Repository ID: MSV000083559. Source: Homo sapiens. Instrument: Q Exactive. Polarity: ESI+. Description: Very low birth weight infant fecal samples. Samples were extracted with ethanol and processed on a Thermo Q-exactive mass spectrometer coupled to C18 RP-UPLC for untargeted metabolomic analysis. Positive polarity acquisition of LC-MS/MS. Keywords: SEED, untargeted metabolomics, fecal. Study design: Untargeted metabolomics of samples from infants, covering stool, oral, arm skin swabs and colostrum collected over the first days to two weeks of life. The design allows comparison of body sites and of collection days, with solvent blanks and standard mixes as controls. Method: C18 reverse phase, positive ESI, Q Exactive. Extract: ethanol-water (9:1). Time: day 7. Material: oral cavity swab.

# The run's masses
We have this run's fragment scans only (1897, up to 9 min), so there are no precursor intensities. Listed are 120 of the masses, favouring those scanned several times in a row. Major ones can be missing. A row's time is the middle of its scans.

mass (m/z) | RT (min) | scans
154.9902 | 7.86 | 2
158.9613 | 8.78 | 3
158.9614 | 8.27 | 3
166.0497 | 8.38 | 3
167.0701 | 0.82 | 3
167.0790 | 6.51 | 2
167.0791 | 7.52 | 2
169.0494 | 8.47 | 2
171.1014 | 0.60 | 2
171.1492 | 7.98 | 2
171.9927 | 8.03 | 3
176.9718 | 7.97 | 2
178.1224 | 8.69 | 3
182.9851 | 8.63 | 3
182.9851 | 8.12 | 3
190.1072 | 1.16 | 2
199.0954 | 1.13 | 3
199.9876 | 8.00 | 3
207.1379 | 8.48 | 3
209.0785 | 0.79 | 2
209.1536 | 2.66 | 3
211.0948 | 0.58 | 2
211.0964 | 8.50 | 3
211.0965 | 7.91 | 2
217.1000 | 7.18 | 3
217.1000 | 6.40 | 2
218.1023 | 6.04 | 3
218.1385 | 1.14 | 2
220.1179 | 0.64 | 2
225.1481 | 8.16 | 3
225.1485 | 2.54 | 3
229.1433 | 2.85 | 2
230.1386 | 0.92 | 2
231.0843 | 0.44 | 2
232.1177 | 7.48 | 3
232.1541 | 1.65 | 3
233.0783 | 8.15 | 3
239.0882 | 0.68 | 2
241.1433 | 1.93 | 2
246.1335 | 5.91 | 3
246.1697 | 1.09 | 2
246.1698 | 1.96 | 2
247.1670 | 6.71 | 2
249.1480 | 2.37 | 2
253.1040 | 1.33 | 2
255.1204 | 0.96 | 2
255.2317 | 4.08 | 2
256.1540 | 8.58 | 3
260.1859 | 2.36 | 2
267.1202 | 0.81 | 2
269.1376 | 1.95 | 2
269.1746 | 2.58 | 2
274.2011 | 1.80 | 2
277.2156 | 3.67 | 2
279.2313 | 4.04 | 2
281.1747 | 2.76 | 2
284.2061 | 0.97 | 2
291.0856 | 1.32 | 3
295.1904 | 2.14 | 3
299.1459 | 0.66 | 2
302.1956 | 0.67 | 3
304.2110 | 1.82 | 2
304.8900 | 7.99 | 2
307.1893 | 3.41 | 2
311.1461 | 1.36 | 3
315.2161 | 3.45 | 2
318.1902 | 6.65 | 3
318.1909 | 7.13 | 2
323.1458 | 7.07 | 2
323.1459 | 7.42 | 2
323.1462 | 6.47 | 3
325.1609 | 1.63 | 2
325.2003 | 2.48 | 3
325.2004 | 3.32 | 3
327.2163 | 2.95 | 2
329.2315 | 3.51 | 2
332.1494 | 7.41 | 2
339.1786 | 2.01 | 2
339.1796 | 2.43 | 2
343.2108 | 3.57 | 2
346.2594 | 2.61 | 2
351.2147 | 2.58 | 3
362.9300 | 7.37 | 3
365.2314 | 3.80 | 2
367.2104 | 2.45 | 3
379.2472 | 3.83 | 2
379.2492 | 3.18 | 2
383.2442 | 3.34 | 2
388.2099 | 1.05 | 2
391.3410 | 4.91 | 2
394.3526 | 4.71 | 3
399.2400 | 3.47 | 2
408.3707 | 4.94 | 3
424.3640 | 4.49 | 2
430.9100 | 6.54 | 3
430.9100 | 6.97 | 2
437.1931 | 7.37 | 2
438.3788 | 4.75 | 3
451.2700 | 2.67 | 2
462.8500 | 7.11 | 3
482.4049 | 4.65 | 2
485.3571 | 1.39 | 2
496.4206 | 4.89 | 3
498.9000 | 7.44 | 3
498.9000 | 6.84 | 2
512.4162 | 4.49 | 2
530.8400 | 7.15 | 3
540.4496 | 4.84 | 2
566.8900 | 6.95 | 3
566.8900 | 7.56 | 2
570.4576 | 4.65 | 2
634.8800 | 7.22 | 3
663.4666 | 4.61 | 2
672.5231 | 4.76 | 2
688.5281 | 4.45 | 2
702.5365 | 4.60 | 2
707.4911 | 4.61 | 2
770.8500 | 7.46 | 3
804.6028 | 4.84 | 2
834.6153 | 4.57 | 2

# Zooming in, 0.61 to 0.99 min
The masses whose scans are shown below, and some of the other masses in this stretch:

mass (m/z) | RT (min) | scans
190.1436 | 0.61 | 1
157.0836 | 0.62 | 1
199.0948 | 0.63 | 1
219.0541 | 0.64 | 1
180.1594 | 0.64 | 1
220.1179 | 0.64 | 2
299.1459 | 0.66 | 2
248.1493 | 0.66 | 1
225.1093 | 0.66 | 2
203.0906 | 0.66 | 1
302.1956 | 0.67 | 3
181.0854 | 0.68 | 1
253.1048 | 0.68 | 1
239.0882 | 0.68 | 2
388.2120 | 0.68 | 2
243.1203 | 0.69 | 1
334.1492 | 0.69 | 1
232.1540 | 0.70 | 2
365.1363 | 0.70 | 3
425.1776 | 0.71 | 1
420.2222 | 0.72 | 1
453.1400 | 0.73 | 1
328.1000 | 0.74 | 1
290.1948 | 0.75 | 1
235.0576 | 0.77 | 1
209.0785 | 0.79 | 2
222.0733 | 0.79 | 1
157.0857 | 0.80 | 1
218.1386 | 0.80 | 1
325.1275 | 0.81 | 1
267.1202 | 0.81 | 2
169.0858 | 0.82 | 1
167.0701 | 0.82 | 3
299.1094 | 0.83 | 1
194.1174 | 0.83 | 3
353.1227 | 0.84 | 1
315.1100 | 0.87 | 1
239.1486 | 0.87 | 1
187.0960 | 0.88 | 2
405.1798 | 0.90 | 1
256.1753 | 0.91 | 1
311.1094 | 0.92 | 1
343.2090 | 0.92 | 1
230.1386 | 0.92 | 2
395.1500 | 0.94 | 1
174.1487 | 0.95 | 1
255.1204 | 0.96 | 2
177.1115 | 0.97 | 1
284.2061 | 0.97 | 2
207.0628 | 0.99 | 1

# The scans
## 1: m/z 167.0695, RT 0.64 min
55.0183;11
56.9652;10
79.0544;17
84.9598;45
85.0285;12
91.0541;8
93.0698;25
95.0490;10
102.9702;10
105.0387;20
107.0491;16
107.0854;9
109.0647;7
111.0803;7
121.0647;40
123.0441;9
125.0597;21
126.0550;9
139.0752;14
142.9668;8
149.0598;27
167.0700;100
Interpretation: C9H11O3+; most likely C9H10O3 as [M+H]+. No structure assigned.
Fragment ions:
  167.0700: C9H11O3+ (precursor)
  149.0598: C9H9O2+ (loss of H2O)
  139.0752: C8H11O2+ (loss of CO)
  125.0597: C7H9O2+ (loss of C2H2O)
  123.0441: C7H7O2+ (loss of C2H4O)
  121.0647: C8H9O+ (loss of CH2O2)
  111.0803: C7H11O+ (loss of C2O2)
  109.0647: C7H9O+ (loss of C2H2O2)
  107.0491: C7H7O+ (loss of C2H4O2)
  95.0490: C6H7O+ (loss of C3H4O2)
  93.0698: C7H9+ (loss of C2H2O3)
  91.0541: C7H7+ (loss of C2H4O3)
  85.0285: C4H5O2+ (loss of C5H6O)
  79.0544: C6H7+ (loss of C3H4O3)
  55.0183: C3H3O+
Structure candidates for C9H10O3 [M+H]+, most likely first:
  3-(4-hydroxyphenyl)propionic acid, O=C(O)CCc1ccc(O)cc1: 14%
  other: 86%

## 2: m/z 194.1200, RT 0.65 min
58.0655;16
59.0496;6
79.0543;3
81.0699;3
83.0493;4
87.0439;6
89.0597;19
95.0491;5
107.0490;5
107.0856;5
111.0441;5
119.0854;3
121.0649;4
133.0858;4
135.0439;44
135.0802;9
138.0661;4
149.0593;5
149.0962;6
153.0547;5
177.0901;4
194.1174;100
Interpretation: C11H16NO2+; most likely C11H15NO2 as [M+H]+. No structure assigned.
Fragment ions:
  194.1174: C11H16NO2+ (precursor)
  177.0901: C11H13O2+ (loss of NH3)
  149.0962: C10H13O+ (loss of CH3NO)
  149.0593: C9H9O2+ (loss of C2H7N)
  135.0802: C9H11O+ (loss of C2H5NO)
  135.0439: C8H7O2+ (loss of C3H9N)
  121.0649: C8H9O+ (loss of C3H7NO)
  119.0854: C9H11+ (loss of C2H5NO2)
  111.0441: C6H7O2+ (loss of C5H9N)
  107.0856: C8H11+ (loss of C3H5NO2)
  107.0490: C7H7O+ (loss of C4H9NO)
  95.0491: C6H7O+ (loss of C5H9NO)
  87.0439: C4H7O2+
  83.0493: C5H7O+
  81.0699: C6H9+
  79.0543: C6H7+
  59.0496: C3H7O+
  58.0655: C3H8N+

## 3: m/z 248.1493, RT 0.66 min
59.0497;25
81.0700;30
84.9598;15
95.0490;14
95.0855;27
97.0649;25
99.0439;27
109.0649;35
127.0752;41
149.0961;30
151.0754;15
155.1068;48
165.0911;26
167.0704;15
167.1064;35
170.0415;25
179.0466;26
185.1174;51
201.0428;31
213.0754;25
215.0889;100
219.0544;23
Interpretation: C11H22NO5+; most likely C11H18O5 as [M+NH4]+. No structure assigned.
Fragment ions:
  185.1174: C10H17O3+ (loss of CH5NO2)
  167.1064: C10H15O2+
  167.0704: C9H11O3+
  165.0911: C10H13O2+
  155.1068: C9H15O2+ (loss of C2H7NO3)
  151.0754: C9H11O2+
  149.0961: C10H13O+
  127.0752: C7H11O2+
  109.0649: C7H9O+
  99.0439: C5H7O2+
  97.0649: C6H9O+
  95.0855: C7H11+
  95.0490: C6H7O+
  81.0700: C6H9+
  59.0497: C3H7O+

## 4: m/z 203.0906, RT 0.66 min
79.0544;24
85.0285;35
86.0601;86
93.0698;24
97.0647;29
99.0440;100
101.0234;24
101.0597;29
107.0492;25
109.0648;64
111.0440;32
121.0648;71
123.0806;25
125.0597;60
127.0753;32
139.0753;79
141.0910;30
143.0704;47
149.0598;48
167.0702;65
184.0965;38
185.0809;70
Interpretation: Composition C9H15O5+; not identified further. This scan alone may not settle the call.
Fragment ions:
  185.0809: C9H13O4+ (loss of H2O)
  167.0702: C9H11O3+ (loss of 2 H2O)
  149.0598: C9H9O2+ (loss of 3 H2O)
  143.0704: C7H11O3+ (loss of C2H4O2)
  141.0910: C8H13O2+ (loss of CH2O3)
  139.0753: C8H11O2+ (loss of CH2O2 + H2O)
  127.0753: C7H11O2+ (loss of C2H4O3)
  125.0597: C7H9O2+ (loss of C2H6O3)
  121.0648: C8H9O+
  111.0440: C6H7O2+ (loss of C3H8O3)
  109.0648: C7H9O+ (loss of C2H6O4)
  107.0492: C7H7O+
  101.0597: C5H9O2+
  101.0234: C4H5O3+
  99.0440: C5H7O2+
  97.0647: C6H9O+
  93.0698: C7H9+
  85.0285: C4H5O2+
  79.0544: C6H7+

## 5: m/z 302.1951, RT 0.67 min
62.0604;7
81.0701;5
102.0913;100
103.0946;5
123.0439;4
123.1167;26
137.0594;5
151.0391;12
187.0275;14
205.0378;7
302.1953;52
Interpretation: [M+H]+ of C15H27NO5; best candidate, uncertain: CC1(C)CC(OC(=O)CCC(=O)O)CC(C)(C)N1CCO.
Fragment ions:
  302.1953: C15H28NO5+ (precursor)
  151.0391: C8H7O3+
  137.0594: C8H9O2+
  123.1167: C9H15+
  123.0439: C7H7O2+
  102.0913: C5H12NO+
  81.0701: C6H9+
  62.0604: C2H8NO+
Structure candidates for C15H27NO5 [M+H]+, most likely first:
  CC1(C)CC(OC(=O)CCC(=O)O)CC(C)(C)N1CCO: 70%
  other: 30%

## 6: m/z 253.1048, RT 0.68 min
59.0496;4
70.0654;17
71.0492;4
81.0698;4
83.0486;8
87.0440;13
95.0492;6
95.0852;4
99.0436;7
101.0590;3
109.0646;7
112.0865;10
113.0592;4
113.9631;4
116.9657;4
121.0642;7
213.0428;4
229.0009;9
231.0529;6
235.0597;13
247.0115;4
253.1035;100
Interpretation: Elutes with scan 3, and the two masses fit one molecule, C11H18O5, as [M+NH4]+ there and [M+Na]+ here. From this scan alone: Losses from the precursor: C2H8NO4P to 112.0865. Low-mass fragments fit 112.0865 C5H10N3+, 95.0852 C7H11+, 87.0440 C4H7O2+, 81.0698 C6H9+, 70.0654 C4H8N+, 59.0496 C3H7O+. Possible markers: 70.0654 (proline immonium).

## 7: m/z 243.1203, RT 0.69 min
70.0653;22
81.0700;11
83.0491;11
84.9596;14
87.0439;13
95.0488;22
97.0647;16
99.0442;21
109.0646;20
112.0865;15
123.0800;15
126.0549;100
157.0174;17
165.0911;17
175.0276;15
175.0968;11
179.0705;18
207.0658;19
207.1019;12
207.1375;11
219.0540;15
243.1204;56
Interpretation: Low-mass fragments fit 112.0865 C5H10N3+, 87.0439 C4H7O2+, 81.0700 C6H9+, 70.0653 C4H8N+. Possible markers: 70.0653 (proline immonium).

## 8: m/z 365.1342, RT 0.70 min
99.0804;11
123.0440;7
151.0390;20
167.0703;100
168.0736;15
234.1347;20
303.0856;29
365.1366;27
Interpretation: Best ion formula, uncertain: C20H22NaO5+. This scan alone may not settle the call.
Fragment ions:
  365.1366: C20H22NaO5+ (precursor)
  167.0703: C9H11O3+
  151.0390: C8H7O3+
  123.0440: C7H7O2+
  99.0804: C6H11O+

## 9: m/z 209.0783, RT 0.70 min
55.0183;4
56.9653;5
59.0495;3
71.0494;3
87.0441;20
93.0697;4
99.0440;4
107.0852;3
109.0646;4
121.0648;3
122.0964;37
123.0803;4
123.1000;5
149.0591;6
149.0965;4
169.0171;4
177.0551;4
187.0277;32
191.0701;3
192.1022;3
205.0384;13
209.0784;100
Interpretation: Composition C9H14NaO4+; not identified further. This ion alone may not settle the call.

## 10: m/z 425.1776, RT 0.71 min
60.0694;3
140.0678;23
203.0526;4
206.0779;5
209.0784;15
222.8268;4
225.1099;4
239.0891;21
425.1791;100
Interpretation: C19H30NaO9+; most likely C19H30O9 as [M+Na]+. No structure assigned. This ion alone may not settle the call.
Fragment ions:
  425.1791: C19H30NaO9+ (precursor)
  239.0891: C10H16NaO5+
  225.1099: C10H18NaO4+
  209.0784: C9H14NaO4+
  203.0526: C6H12NaO6+

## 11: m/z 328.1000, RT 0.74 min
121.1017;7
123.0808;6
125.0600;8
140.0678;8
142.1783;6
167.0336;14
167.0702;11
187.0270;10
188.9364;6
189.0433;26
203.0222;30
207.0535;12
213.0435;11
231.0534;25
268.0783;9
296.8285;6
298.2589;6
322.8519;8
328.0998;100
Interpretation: Best ion formula, uncertain: C12H19NNaO8+. This scan alone may not settle the call.

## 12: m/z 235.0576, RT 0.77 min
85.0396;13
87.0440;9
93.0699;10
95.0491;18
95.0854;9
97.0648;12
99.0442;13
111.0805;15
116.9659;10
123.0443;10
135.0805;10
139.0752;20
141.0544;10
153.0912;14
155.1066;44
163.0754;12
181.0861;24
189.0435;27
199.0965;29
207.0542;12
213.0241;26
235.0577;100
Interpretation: Best ion formula, uncertain: C10H12NaO5+. This ion alone may not settle the call.

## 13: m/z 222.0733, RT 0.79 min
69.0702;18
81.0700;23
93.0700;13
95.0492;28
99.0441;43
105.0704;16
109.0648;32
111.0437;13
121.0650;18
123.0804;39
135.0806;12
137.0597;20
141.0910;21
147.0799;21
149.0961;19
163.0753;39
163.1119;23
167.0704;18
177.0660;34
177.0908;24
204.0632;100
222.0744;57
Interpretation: C9H13NNaO4+; most likely C9H13NO4 as [M+Na]+. No structure assigned. This scan alone may not settle the call.
Fragment ions:
  222.0744: C9H13NNaO4+ (precursor)
  204.0632: C9H11NNaO3+ (loss of H2O)
  167.0704: C9H11O3+ (loss of H2NNaO)
  141.0910: C8H13O2+ (loss of CNNaO2)
  137.0597: C8H9O2+ (loss of CH4NNaO2)
  135.0806: C9H11O+ (loss of H2NNaO3)
  121.0650: C8H9O+
  111.0437: C6H7O2+
  109.0648: C7H9O+
  105.0704: C8H9+
  99.0441: C5H7O2+
  95.0492: C6H7O+
  93.0700: C7H9+
  81.0700: C6H9+
  69.0702: C5H9+

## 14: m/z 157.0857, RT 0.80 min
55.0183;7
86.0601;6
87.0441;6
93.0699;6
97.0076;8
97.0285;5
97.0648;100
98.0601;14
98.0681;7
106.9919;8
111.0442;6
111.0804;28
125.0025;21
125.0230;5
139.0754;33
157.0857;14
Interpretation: C8H13O3+; most likely C8H12O3 as [M+H]+. No structure assigned.
Fragment ions:
  157.0857: C8H13O3+ (precursor)
  139.0754: C8H11O2+ (loss of H2O)
  111.0804: C7H11O+ (loss of CH2O2)
  111.0442: C6H7O2+ (loss of C2H6O)
  97.0648: C6H9O+ (loss of C2H4O2)
  97.0285: C5H5O2+ (loss of C3H8O)
  93.0699: C7H9+ (loss of CH2O2 + H2O)
  87.0441: C4H7O2+ (loss of C4H6O)
  55.0183: C3H3O+
Structure candidates for C8H12O3 [M+H]+, most likely first:
  6-(2-oxopropyl)oxan-2-one, CC(=O)CC1CCCC(=O)O1: 14%
  5-butanoyloxolan-2-one, CCCC(=O)C1CCC(=O)O1: 8%
  3-(3-oxobutyl)oxolan-2-one, CC(=O)CCC1CCOC1=O: 4%
  other: 74%

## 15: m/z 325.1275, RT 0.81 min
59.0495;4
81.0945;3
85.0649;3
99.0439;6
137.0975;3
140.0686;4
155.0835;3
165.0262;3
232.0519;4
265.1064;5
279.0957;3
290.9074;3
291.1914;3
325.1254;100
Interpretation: Best ion formula, uncertain: C14H22NaO7+. This scan alone may not settle the call.

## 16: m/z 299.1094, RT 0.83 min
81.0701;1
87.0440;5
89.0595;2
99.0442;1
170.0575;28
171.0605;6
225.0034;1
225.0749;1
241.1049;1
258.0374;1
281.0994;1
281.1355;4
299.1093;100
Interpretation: Best ion formula, uncertain: C12H20NaO7+. This scan alone may not settle the call.
Fragment ions:
  299.1093: C12H20NaO7+ (precursor)
  281.0994: C12H18NaO6+ (loss of H2O)
  241.1049: C10H18NaO5+ (loss of C2H2O2)
  225.0749: C11H13O5+
  170.0575: C8H10O4+•
  99.0442: C5H7O2+
  89.0595: C4H9O2+
  87.0440: C4H7O2+
  81.0701: C6H9+
Structure candidates for C12H20O7 [M+Na]+, most likely first:
  Triethyl citrate, CCOC(=O)CC(O)(CC(=O)OCC)C(=O)OCC: 18%
  other: 82%

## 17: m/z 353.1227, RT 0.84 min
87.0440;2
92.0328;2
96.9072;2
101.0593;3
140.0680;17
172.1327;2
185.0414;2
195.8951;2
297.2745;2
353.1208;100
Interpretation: Best ion formula, uncertain: C15H22NaO8+. This scan alone may not settle the call.

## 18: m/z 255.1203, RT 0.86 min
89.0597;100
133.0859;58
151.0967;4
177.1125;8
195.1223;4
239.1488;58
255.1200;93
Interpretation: C11H20NaO5+; most likely C11H20O5 as [M+Na]+. No structure assigned. This scan alone may not settle the call.
Fragment ions:
  255.1200: C11H20NaO5+ (precursor)
  195.1223: C8H19O5+ (loss of C3HNa)
  177.1125: C8H17O4+ (loss of C3H3NaO)
  151.0967: C6H15O4+
  133.0859: C6H13O3+
  89.0597: C4H9O2+

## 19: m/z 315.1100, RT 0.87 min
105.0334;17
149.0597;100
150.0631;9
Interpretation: Tentative formulas, best first: C15H15N4O4+ 0.12.

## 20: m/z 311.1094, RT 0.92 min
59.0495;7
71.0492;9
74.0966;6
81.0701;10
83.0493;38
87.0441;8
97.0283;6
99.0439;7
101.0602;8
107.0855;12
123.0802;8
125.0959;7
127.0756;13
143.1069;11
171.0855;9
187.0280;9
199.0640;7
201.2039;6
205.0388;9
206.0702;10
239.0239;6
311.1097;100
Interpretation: Low-mass fragments fit 143.1069 C8H15O2+, 127.0756 C7H11O2+, 107.0855 C8H11+, 101.0602 C5H9O2+, 87.0441 C4H7O2+, 83.0493 C5H7O+, 81.0701 C6H9+, 74.0966 C4H12N+, 71.0492 C4H7O+, 59.0495 C3H7O+.

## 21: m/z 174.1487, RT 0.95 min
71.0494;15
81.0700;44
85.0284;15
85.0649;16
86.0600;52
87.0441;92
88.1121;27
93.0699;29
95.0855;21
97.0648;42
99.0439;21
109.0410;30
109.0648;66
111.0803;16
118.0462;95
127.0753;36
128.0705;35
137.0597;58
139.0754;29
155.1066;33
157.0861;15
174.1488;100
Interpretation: C9H20NO2+; most likely C9H19NO2 as [M+H]+. No structure assigned.

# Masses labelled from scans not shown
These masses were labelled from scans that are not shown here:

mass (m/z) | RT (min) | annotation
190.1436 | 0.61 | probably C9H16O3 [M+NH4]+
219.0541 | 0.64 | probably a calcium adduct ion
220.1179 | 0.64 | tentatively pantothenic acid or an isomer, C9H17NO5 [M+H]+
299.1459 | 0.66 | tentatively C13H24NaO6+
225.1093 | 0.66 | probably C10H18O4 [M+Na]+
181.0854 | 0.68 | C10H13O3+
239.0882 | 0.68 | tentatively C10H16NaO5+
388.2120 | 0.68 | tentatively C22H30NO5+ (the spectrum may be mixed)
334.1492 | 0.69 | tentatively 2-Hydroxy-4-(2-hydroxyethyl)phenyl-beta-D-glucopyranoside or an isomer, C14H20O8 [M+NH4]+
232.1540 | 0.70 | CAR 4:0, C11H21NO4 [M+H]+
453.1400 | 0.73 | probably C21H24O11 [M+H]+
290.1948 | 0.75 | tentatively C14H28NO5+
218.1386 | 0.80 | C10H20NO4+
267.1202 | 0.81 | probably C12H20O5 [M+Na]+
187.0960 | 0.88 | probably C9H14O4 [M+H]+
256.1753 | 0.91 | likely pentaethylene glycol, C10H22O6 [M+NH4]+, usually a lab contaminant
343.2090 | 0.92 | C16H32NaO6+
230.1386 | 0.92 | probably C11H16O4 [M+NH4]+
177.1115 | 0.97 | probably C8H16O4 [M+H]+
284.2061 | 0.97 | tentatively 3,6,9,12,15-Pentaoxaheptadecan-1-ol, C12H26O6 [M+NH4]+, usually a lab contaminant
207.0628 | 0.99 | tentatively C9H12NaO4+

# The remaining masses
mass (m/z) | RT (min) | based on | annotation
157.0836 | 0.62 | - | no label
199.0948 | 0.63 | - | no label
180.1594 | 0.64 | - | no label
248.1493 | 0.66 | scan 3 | probably C11H18O5 [M+NH4]+
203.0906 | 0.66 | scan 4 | probably C9H15O5+
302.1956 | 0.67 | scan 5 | tentatively CC1(C)CC(OC(=O)CCC(=O)O)CC(C)(C)N1CCO, C15H27NO5 [M+H]+, usually a lab contaminant
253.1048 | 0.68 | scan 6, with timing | probably [M+Na]+ of the molecule that gives 248.1493 (C11H18O5)
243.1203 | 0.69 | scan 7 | no label
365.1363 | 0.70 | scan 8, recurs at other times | tentatively C20H22NaO5+ (perhaps background, or a peak's tail)
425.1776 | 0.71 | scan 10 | probably C19H30O9 [M+Na]+
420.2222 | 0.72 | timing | probably [M+NH4]+ of the molecule that gives 425.1776 (C19H30O9)
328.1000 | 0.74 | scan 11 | tentatively C12H19NNaO8+
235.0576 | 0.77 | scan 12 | tentatively C10H12NaO5+
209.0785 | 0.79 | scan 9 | probably C9H14NaO4+
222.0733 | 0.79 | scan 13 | probably C9H13NO4 [M+Na]+
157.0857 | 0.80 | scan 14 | probably C8H12O3 [M+H]+
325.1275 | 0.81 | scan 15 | tentatively C14H22NaO7+
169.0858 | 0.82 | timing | probably [M+H-H2O]+ of the molecule that gives 187.0960 (C9H14O4)
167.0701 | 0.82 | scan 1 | probably C9H10O3 [M+H]+
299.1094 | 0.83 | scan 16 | tentatively C12H20NaO7+
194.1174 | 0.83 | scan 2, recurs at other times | probably C11H15NO2 [M+H]+ (perhaps background, or a peak's tail)
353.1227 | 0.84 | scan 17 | tentatively C15H22NaO8+
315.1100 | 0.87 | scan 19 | no label
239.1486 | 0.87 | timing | probably [M+H]+ of the molecule that gives 256.1753 (likely pentaethylene glycol), usually a lab contaminant
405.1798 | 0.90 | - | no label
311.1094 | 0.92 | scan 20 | no label
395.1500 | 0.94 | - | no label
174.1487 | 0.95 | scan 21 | probably C9H19NO2 [M+H]+
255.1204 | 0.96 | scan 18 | probably C11H20O5 [M+Na]+

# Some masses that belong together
- At 0.66 min, 2 masses probably come from one molecule, C11H18O5: 248.1493 [M+NH4]+ and 253.1048 [M+Na]+.
- At 0.71 min, 2 masses probably come from one molecule, C19H30O9: 425.1776 [M+Na]+ and 420.2222 [M+NH4]+.
- At 0.88 min, 2 masses probably come from one molecule, C9H14O4: 187.0960 [M+H]+ and 169.0858 [M+H-H2O]+.
- At 0.91 min, 2 masses probably come from one molecule, likely pentaethylene glycol (C10H22O6), usually a lab contaminant: 256.1753 [M+NH4]+ and 239.1486 [M+H]+.